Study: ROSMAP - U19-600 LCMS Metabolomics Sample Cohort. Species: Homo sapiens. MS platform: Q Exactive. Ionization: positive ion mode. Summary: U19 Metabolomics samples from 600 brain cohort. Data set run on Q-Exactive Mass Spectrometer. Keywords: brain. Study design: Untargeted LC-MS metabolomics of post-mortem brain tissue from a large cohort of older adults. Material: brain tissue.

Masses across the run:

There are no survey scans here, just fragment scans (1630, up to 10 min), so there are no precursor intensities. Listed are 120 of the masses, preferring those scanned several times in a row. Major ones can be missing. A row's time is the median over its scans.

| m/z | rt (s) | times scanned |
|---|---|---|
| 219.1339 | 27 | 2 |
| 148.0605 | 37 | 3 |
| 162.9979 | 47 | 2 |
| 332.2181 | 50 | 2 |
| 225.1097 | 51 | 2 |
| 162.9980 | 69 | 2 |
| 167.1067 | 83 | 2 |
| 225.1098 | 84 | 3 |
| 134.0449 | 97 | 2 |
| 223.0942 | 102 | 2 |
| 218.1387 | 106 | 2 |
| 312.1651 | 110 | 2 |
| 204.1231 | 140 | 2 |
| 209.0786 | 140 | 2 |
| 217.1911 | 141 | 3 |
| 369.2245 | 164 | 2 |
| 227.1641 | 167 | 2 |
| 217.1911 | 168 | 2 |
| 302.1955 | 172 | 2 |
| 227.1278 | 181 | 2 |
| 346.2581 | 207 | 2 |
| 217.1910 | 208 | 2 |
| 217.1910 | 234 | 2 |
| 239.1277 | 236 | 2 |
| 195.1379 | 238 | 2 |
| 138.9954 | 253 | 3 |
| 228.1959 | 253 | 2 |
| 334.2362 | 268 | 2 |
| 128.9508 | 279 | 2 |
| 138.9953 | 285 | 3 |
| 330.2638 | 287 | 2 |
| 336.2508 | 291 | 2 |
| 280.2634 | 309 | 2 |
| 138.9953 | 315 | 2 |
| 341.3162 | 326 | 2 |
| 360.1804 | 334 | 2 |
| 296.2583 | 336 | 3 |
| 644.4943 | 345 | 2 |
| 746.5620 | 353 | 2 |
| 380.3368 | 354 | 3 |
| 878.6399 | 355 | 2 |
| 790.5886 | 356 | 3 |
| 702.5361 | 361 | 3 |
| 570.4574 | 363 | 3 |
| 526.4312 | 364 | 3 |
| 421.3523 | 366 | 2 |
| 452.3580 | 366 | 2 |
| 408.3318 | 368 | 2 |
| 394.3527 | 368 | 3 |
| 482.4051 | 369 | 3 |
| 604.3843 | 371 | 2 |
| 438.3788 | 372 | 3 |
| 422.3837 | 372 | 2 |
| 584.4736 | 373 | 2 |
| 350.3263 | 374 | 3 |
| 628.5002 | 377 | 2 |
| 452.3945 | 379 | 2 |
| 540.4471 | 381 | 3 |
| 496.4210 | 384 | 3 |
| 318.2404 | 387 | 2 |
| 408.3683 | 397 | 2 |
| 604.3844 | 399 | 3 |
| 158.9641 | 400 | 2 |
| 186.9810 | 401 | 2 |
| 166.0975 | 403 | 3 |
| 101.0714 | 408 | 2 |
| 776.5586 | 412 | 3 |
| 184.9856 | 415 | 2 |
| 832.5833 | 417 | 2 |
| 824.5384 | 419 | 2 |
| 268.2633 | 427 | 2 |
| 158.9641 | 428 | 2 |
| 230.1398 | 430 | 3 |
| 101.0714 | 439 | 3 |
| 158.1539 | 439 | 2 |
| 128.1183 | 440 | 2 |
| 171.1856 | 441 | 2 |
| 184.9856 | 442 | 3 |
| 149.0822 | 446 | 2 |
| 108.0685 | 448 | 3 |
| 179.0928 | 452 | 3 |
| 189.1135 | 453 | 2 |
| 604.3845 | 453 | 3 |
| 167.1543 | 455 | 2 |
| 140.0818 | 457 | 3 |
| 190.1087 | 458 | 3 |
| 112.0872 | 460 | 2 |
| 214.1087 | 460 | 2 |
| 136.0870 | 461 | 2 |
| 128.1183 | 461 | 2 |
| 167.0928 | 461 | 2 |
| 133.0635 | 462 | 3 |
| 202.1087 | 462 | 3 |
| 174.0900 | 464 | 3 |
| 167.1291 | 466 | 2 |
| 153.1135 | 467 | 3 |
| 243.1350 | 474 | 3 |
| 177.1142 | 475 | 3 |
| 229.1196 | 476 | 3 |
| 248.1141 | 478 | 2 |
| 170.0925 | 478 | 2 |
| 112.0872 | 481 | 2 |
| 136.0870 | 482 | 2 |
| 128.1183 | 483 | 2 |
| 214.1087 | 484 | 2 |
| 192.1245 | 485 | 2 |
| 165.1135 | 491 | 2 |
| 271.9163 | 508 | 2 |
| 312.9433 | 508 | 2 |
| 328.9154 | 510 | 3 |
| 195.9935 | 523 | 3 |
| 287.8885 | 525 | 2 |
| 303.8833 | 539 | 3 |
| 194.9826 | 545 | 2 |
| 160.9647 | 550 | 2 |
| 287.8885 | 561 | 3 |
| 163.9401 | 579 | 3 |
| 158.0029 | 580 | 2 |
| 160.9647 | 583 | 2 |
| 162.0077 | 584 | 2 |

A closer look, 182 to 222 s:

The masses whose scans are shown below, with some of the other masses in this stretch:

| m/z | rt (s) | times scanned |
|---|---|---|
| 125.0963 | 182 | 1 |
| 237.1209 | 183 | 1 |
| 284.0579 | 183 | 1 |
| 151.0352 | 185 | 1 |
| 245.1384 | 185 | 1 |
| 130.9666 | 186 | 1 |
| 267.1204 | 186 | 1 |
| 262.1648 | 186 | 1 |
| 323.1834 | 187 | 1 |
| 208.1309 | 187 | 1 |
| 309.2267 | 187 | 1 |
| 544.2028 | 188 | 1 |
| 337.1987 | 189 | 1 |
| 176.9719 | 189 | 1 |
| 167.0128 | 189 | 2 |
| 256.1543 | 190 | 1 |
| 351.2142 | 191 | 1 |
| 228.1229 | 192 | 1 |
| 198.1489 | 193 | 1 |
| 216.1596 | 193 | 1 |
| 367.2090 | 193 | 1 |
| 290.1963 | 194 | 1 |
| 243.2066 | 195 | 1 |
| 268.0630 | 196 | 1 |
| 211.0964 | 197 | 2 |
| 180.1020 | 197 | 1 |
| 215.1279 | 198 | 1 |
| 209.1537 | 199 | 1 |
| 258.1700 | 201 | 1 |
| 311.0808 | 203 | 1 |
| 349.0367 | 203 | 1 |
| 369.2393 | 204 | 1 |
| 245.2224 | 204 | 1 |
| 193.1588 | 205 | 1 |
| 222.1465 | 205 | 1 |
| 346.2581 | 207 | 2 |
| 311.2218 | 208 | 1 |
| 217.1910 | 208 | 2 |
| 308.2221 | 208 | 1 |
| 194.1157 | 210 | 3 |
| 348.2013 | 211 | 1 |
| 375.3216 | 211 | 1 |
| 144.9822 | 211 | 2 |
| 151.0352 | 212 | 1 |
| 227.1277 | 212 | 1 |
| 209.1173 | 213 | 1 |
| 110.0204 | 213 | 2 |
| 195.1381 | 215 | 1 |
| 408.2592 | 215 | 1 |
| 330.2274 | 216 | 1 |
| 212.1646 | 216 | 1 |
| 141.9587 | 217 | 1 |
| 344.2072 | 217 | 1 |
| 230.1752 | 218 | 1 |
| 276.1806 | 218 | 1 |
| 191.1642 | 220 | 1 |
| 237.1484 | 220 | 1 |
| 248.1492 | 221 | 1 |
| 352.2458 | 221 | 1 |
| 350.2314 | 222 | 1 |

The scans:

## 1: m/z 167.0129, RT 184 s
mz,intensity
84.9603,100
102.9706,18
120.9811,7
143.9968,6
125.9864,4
Reads as inorganic or metal-containing ion. Estimated probability 0.80.

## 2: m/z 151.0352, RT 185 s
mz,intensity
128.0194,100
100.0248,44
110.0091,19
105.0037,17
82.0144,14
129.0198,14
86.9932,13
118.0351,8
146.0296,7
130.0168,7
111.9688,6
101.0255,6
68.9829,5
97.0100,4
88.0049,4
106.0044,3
Likely magnesium adduct ion: MgC5H7N2O2+. Estimated probability 0.79.

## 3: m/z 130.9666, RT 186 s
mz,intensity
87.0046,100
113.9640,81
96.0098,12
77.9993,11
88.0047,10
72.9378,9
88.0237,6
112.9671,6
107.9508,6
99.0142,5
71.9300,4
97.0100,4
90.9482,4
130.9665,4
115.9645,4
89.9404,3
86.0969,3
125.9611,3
Likely iron adduct ion: FeC2H5NO2+. This scan alone may not settle the call. Estimated probability 0.95.

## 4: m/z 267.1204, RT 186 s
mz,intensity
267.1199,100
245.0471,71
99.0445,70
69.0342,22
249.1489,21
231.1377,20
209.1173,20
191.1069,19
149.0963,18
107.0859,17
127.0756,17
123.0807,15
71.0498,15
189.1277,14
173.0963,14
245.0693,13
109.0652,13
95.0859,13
Best ion formula, uncertain: C12H20NaO5+. Estimated probability 0.56.
Peak formulas, by exact mass:
  69.0342 = C4H5O+
  71.0498 = C4H7O+
  95.0859 = C7H11+
  99.0445 = C5H7O2+
  107.0859 = C8H11+
  109.0652 = C7H9O+
  123.0807 = C8H11O+
  127.0756 = C7H11O2+
  149.0963 = C10H13O+
  173.0963 = C12H13O+
  191.1069 = C12H15O2+
  209.1173 = C12H17O3+
  267.1199 = C12H20NaO5+ precursor

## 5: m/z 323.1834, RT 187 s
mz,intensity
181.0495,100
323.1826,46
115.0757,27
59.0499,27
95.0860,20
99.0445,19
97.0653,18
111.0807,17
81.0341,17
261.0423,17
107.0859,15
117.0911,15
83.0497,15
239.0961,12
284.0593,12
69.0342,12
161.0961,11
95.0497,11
Best ion formula, uncertain: C16H28NaO5+. Another ion of the same compound would help confirm this. Estimated probability 0.51.
Peak formulas, by exact mass:
  59.0499 = C3H7O+
  69.0342 = C4H5O+
  81.0341 = C5H5O+
  83.0497 = C5H7O+
  95.0497 = C6H7O+
  95.0860 = C7H11+
  97.0653 = C6H9O+
  99.0445 = C5H7O2+
  107.0859 = C8H11+
  111.0807 = C7H11O+
  115.0757 = C6H11O2+
  117.0911 = C6H13O2+
  161.0961 = C11H13O+
  323.1826 = C16H28NaO5+ precursor

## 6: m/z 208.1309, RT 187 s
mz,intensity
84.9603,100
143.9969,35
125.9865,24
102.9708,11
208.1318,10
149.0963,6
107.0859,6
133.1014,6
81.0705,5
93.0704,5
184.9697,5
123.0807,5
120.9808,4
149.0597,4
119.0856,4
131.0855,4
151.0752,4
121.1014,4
Small ions: 81.0705 C6H9+.

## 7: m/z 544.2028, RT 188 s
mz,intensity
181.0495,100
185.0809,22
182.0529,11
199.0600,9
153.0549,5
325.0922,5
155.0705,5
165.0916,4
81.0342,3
Tentatively COc1cc(C(=O)OCC2OC(Oc3cc(OC)c(OC)c(OC)c3)C(O)C(O)C2O)cc(OC)c1O or a related isomer (C24H30O13, [M+NH4]+). Estimated probability 0.53. Class: Tannins.
Candidates for C24H30O13 [M+NH4]+, with the chance of each:
  0.38 COc1cc(C(=O)OCC2OC(Oc3cc(OC)c(OC)c(OC)c3)C(O)C(O)C2O)cc(OC)c1O
  0.62 other
Peak formulas, by exact mass:
  153.0549 = C8H9O3+
  155.0705 = C8H11O3+
  165.0916 = C10H13O2+
  181.0495 = C9H9O4+
  185.0809 = C9H13O4+
  199.0600 = C9H11O5+
  325.0922 = C15H17O8+

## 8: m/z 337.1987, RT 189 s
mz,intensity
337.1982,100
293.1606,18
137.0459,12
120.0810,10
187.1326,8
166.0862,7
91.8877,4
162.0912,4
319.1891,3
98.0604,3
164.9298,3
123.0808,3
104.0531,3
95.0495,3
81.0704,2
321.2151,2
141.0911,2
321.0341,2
Neutral losses: H2O to 319.1891. Small ions: 162.0912 C10H12NO+, 141.0911 C8H13O2+, 137.0459 C5H5N4O+, 123.0808 C8H11O+, 120.0810 C8H10N+, 98.0604 C5H8NO+, 95.0495 C6H7O+, 81.0704 C6H9+. Possible markers: 120.0810 (phenylalanine immonium). Tentative formulas, best first: C15H25N6O3+, score 0.47.

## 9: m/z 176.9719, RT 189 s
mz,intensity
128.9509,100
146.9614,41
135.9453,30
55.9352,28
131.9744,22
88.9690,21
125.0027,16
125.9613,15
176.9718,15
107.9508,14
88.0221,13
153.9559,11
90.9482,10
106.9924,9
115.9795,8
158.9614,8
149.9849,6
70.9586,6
Reads as inorganic or metal-containing ion. Estimated probability 0.80.

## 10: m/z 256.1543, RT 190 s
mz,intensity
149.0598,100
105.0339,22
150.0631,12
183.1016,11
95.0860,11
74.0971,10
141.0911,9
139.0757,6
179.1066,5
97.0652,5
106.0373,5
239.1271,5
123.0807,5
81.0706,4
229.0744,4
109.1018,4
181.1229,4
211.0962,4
The ion is C13H22NO4+. Much of the strong signal is not assigned to this ion.

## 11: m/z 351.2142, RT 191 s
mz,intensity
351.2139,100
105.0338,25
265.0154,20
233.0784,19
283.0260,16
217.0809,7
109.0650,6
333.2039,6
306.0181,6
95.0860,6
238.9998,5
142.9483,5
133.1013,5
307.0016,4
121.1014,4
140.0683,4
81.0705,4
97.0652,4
Best ion formula, uncertain: C18H32NaO5+. This scan alone may not settle the call.

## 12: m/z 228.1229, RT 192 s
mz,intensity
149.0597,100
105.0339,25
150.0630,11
[M+NH4]+ of C11H14O4, probably 2-(2-Hydroxyethoxy)ethyl benzoate, O=C(OCCOCCO)c1ccccc1. Estimated probability 0.82. Class: Benzene and substituted derivatives.
Candidates for C11H14O4 [M+NH4]+, with the chance of each:
  0.82 2-(2-Hydroxyethoxy)ethyl benzoate, O=C(OCCOCCO)c1ccccc1
  0.18 other
Peak formulas, by exact mass:
  105.0339 = C7H5O+ benzoyl
  149.0597 = C9H9O2+ (piece *CCOC(=O)c1ccccc1)

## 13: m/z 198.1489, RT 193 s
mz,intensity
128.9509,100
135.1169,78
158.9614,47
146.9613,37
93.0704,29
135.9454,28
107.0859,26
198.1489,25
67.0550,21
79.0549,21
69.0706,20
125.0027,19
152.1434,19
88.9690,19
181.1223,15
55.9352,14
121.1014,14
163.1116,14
Best ion formula, uncertain: C11H20NO2+. Estimated probability 0.88.
Peak formulas, by exact mass:
  67.0550 = C5H7+
  69.0706 = C5H9+
  79.0549 = C6H7+
  93.0704 = C7H9+
  107.0859 = C8H11+ loss of C3H9NO2
  121.1014 = C9H13+ loss of C2H7NO2
  135.1169 = C10H15+ loss of CH5NO2
  152.1434 = C10H18N+ loss of CH2O2
  163.1116 = C11H15O+ loss of H2O + NH3
  181.1223 = C11H17O2+ loss of NH3
  198.1489 = C11H20NO2+ precursor

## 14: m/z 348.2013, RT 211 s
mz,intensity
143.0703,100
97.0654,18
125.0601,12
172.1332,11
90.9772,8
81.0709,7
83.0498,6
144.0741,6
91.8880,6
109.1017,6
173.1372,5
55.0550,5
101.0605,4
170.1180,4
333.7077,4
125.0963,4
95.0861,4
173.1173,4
Best ion formula, uncertain: C16H30NO7+. Estimated probability 0.83.
Peak formulas, by exact mass:
  55.0550 = C4H7+
  81.0709 = C6H9+
  83.0498 = C5H7O+
  97.0654 = C6H9O+
  101.0605 = C5H9O2+
  109.1017 = C8H13+
  125.0601 = C7H9O2+
  125.0963 = C8H13O+
  143.0703 = C7H11O3+
  170.1180 = C9H16NO2+
  172.1332 = C9H18NO2+

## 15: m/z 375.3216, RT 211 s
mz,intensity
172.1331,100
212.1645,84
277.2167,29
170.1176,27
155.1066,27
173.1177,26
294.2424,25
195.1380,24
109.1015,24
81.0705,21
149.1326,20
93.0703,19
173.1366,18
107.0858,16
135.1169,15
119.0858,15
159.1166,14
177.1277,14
Small ions: 173.1177 C9H17O3+, 172.1331 C9H18NO2+, 170.1176 C9H16NO2+, 155.1066 C9H15O2+, 149.1326 C11H17+, 135.1169 C10H15+, 119.0858 C9H11+, 109.1015 C8H13+, 107.0858 C8H11+, 93.0703 C7H9+, 81.0705 C6H9+. Tentative formulas, best first: C20H43N2O4+, score 0.44.

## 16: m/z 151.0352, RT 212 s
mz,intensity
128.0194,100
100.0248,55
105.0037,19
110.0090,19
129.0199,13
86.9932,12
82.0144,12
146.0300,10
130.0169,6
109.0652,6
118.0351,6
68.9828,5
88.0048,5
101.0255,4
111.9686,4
Likely magnesium adduct ion: MgC5H7N2O2+. Estimated probability 0.79.

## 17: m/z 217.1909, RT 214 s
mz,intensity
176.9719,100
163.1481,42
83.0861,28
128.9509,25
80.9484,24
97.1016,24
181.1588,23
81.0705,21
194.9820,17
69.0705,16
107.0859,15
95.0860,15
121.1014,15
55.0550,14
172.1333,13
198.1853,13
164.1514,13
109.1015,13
Best ion formula, uncertain: C11H25N2O2+. Another ion of the same compound would help confirm this. Much of the strong signal is not assigned to this ion.

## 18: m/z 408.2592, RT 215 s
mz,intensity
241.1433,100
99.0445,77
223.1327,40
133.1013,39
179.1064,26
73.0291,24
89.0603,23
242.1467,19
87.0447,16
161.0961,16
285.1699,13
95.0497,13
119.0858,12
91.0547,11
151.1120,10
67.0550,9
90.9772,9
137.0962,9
C19H38NO8+; most likely C19H34O8 as [M+NH4]+. No structure assigned. This scan alone may not settle the call. Estimated probability 0.91.
Peak formulas, by exact mass:
  67.0550 = C5H7+
  73.0291 = C3H5O2+
  87.0447 = C4H7O2+
  89.0603 = C4H9O2+
  91.0547 = C7H7+
  95.0497 = C6H7O+
  99.0445 = C5H7O2+
  119.0858 = C9H11+
  133.1013 = C10H13+
  137.0962 = C9H13O+
  151.1120 = C10H15O+
  161.0961 = C11H13O+
  179.1064 = C11H15O2+
  223.1327 = C13H19O3+

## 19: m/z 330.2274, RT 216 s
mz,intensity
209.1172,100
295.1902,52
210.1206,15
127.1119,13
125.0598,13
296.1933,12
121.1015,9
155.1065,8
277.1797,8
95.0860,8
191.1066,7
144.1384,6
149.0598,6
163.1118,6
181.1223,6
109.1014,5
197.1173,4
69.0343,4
C17H32NO5+; most likely C17H28O5 as [M+NH4]+. No structure assigned. Much of the strong signal is not assigned to this ion.

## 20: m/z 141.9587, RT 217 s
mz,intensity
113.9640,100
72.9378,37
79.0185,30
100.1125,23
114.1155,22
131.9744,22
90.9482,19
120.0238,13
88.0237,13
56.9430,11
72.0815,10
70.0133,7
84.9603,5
Likely iron adduct ion: FeC3H4NO2+. This scan alone may not settle the call. Estimated probability 0.95.

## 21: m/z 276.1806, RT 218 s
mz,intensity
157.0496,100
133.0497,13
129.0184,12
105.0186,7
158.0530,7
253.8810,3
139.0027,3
Best ion formula, uncertain: C13H26NO5+. This scan alone may not settle the call. Much of the strong signal is not assigned to this ion.

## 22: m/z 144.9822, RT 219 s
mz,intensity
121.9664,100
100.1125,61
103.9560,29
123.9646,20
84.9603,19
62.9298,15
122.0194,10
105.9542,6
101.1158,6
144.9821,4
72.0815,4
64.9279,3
Reads as inorganic or metal-containing ion. Estimated probability 0.80.

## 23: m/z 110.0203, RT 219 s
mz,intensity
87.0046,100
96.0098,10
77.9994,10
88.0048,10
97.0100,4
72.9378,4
Reads as inorganic or metal-containing ion. This scan alone may not settle the call. Estimated probability 0.89.

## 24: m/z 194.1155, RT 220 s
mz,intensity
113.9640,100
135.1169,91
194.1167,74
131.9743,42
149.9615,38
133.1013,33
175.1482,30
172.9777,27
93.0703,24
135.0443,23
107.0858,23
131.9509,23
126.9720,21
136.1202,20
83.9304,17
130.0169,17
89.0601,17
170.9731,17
Reads as inorganic or metal-containing ion. This scan alone may not settle the call. Estimated probability 0.78.

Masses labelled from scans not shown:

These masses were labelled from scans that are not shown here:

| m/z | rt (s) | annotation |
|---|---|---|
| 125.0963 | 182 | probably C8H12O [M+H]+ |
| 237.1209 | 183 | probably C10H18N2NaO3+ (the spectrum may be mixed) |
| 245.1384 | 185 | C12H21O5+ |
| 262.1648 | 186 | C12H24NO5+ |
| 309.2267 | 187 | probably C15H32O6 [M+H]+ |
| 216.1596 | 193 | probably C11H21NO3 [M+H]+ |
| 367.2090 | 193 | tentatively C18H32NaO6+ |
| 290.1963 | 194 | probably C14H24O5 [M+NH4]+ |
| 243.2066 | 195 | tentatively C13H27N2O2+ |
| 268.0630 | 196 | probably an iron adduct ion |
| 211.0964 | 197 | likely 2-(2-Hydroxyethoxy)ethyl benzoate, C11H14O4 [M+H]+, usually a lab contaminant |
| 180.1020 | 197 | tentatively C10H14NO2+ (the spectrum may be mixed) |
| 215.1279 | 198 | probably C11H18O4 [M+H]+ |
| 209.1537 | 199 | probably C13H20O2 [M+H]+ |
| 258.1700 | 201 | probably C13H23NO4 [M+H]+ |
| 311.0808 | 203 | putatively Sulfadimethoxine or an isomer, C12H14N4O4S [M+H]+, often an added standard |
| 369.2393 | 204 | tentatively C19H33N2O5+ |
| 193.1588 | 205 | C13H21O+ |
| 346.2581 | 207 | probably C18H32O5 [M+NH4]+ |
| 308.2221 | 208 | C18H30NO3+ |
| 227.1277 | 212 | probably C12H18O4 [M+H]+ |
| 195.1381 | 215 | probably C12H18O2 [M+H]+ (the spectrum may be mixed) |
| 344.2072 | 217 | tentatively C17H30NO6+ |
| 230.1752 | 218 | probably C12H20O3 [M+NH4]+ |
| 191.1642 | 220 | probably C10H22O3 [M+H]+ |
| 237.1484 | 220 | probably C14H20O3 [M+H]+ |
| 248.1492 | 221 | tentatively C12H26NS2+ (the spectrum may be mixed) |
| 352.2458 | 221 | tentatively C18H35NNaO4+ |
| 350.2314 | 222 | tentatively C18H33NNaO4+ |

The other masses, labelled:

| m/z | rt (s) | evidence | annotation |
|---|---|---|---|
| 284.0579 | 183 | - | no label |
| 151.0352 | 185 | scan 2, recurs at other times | probably a magnesium adduct ion (perhaps background, or a peak's tail) |
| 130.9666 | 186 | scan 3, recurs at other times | probably an iron adduct ion (perhaps background, or a peak's tail) |
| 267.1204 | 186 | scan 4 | tentatively C12H20NaO5+ |
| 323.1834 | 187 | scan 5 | tentatively C16H28NaO5+ |
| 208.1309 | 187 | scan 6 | no label |
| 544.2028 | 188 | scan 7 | tentatively COc1cc(C(=O)OCC2OC(Oc3cc(OC)c(OC)c(OC)c3)C(O)C(O)C2O)cc(OC)c1O or an isomer, C24H30O13 [M+NH4]+ |
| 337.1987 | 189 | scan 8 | no label |
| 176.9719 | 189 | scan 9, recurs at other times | probably an inorganic or metal-containing ion (perhaps background, or a peak's tail) |
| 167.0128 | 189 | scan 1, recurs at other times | probably an inorganic or metal-containing ion (perhaps background, or a peak's tail) |
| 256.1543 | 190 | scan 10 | probably C13H22NO4+ (the spectrum may be mixed) |
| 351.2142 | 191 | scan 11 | tentatively C18H32NaO5+ |
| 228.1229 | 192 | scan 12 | likely 2-(2-Hydroxyethoxy)ethyl benzoate, C11H14O4 [M+NH4]+, usually a lab contaminant |
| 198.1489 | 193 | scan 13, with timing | probably [M+H-H2O]+ of the molecule that gives 216.1596 (C11H21NO3) |
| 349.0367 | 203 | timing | probably [M+K]+ of the molecule that gives 311.0808 (putatively Sulfadimethoxine or an isomer), often an added standard |
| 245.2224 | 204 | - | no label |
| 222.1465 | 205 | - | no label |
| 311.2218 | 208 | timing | probably [M+H-H2O]+ of the molecule that gives 346.2581 (C18H32O5) |
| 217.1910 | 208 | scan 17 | tentatively C11H25N2O2+ (the spectrum may be mixed) |
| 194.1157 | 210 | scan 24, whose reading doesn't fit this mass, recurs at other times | no label (perhaps background, or a peak's tail) |
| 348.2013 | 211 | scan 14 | tentatively C16H30NO7+ |
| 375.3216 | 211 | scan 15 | no label |
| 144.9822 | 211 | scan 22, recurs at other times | probably an inorganic or metal-containing ion (perhaps background, or a peak's tail) |
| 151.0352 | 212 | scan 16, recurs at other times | probably a magnesium adduct ion (perhaps background, or a peak's tail) |
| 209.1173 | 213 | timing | probably [M+H-H2O]+ of the molecule that gives 227.1277 (C12H18O4) |
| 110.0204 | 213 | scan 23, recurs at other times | probably an inorganic or metal-containing ion (perhaps background, or a peak's tail) |
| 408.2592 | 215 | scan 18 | probably C19H34O8 [M+NH4]+ |
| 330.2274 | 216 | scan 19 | probably C17H28O5 [M+NH4]+ (the spectrum may be mixed) |
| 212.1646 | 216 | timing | probably [M+NH4]+ of the molecule that gives 195.1381 (C12H18O2) |
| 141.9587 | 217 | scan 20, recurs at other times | probably an iron adduct ion (perhaps background, or a peak's tail) |
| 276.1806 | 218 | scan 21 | tentatively C13H26NO5+ (the spectrum may be mixed) |

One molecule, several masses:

- At 193 s, 2 masses probably come from one molecule, C11H21NO3: 216.1596 [M+H]+ and 198.1489 [M+H-H2O]+.
- At 203 s, 2 masses probably come from one molecule, putatively Sulfadimethoxine or an isomer (C12H14N4O4S), often an added standard: 311.0808 [M+H]+ and 349.0367 [M+K]+.
- At 207 s, 2 masses probably come from one molecule, C18H32O5: 346.2581 [M+NH4]+ and 311.2218 [M+H-H2O]+.
- At 212 s, 2 masses probably come from one molecule, C12H18O4: 227.1277 [M+H]+ and 209.1173 [M+H-H2O]+.
- At 215 s, 2 masses probably come from one molecule, C12H18O2: 195.1381 [M+H]+ and 212.1646 [M+NH4]+.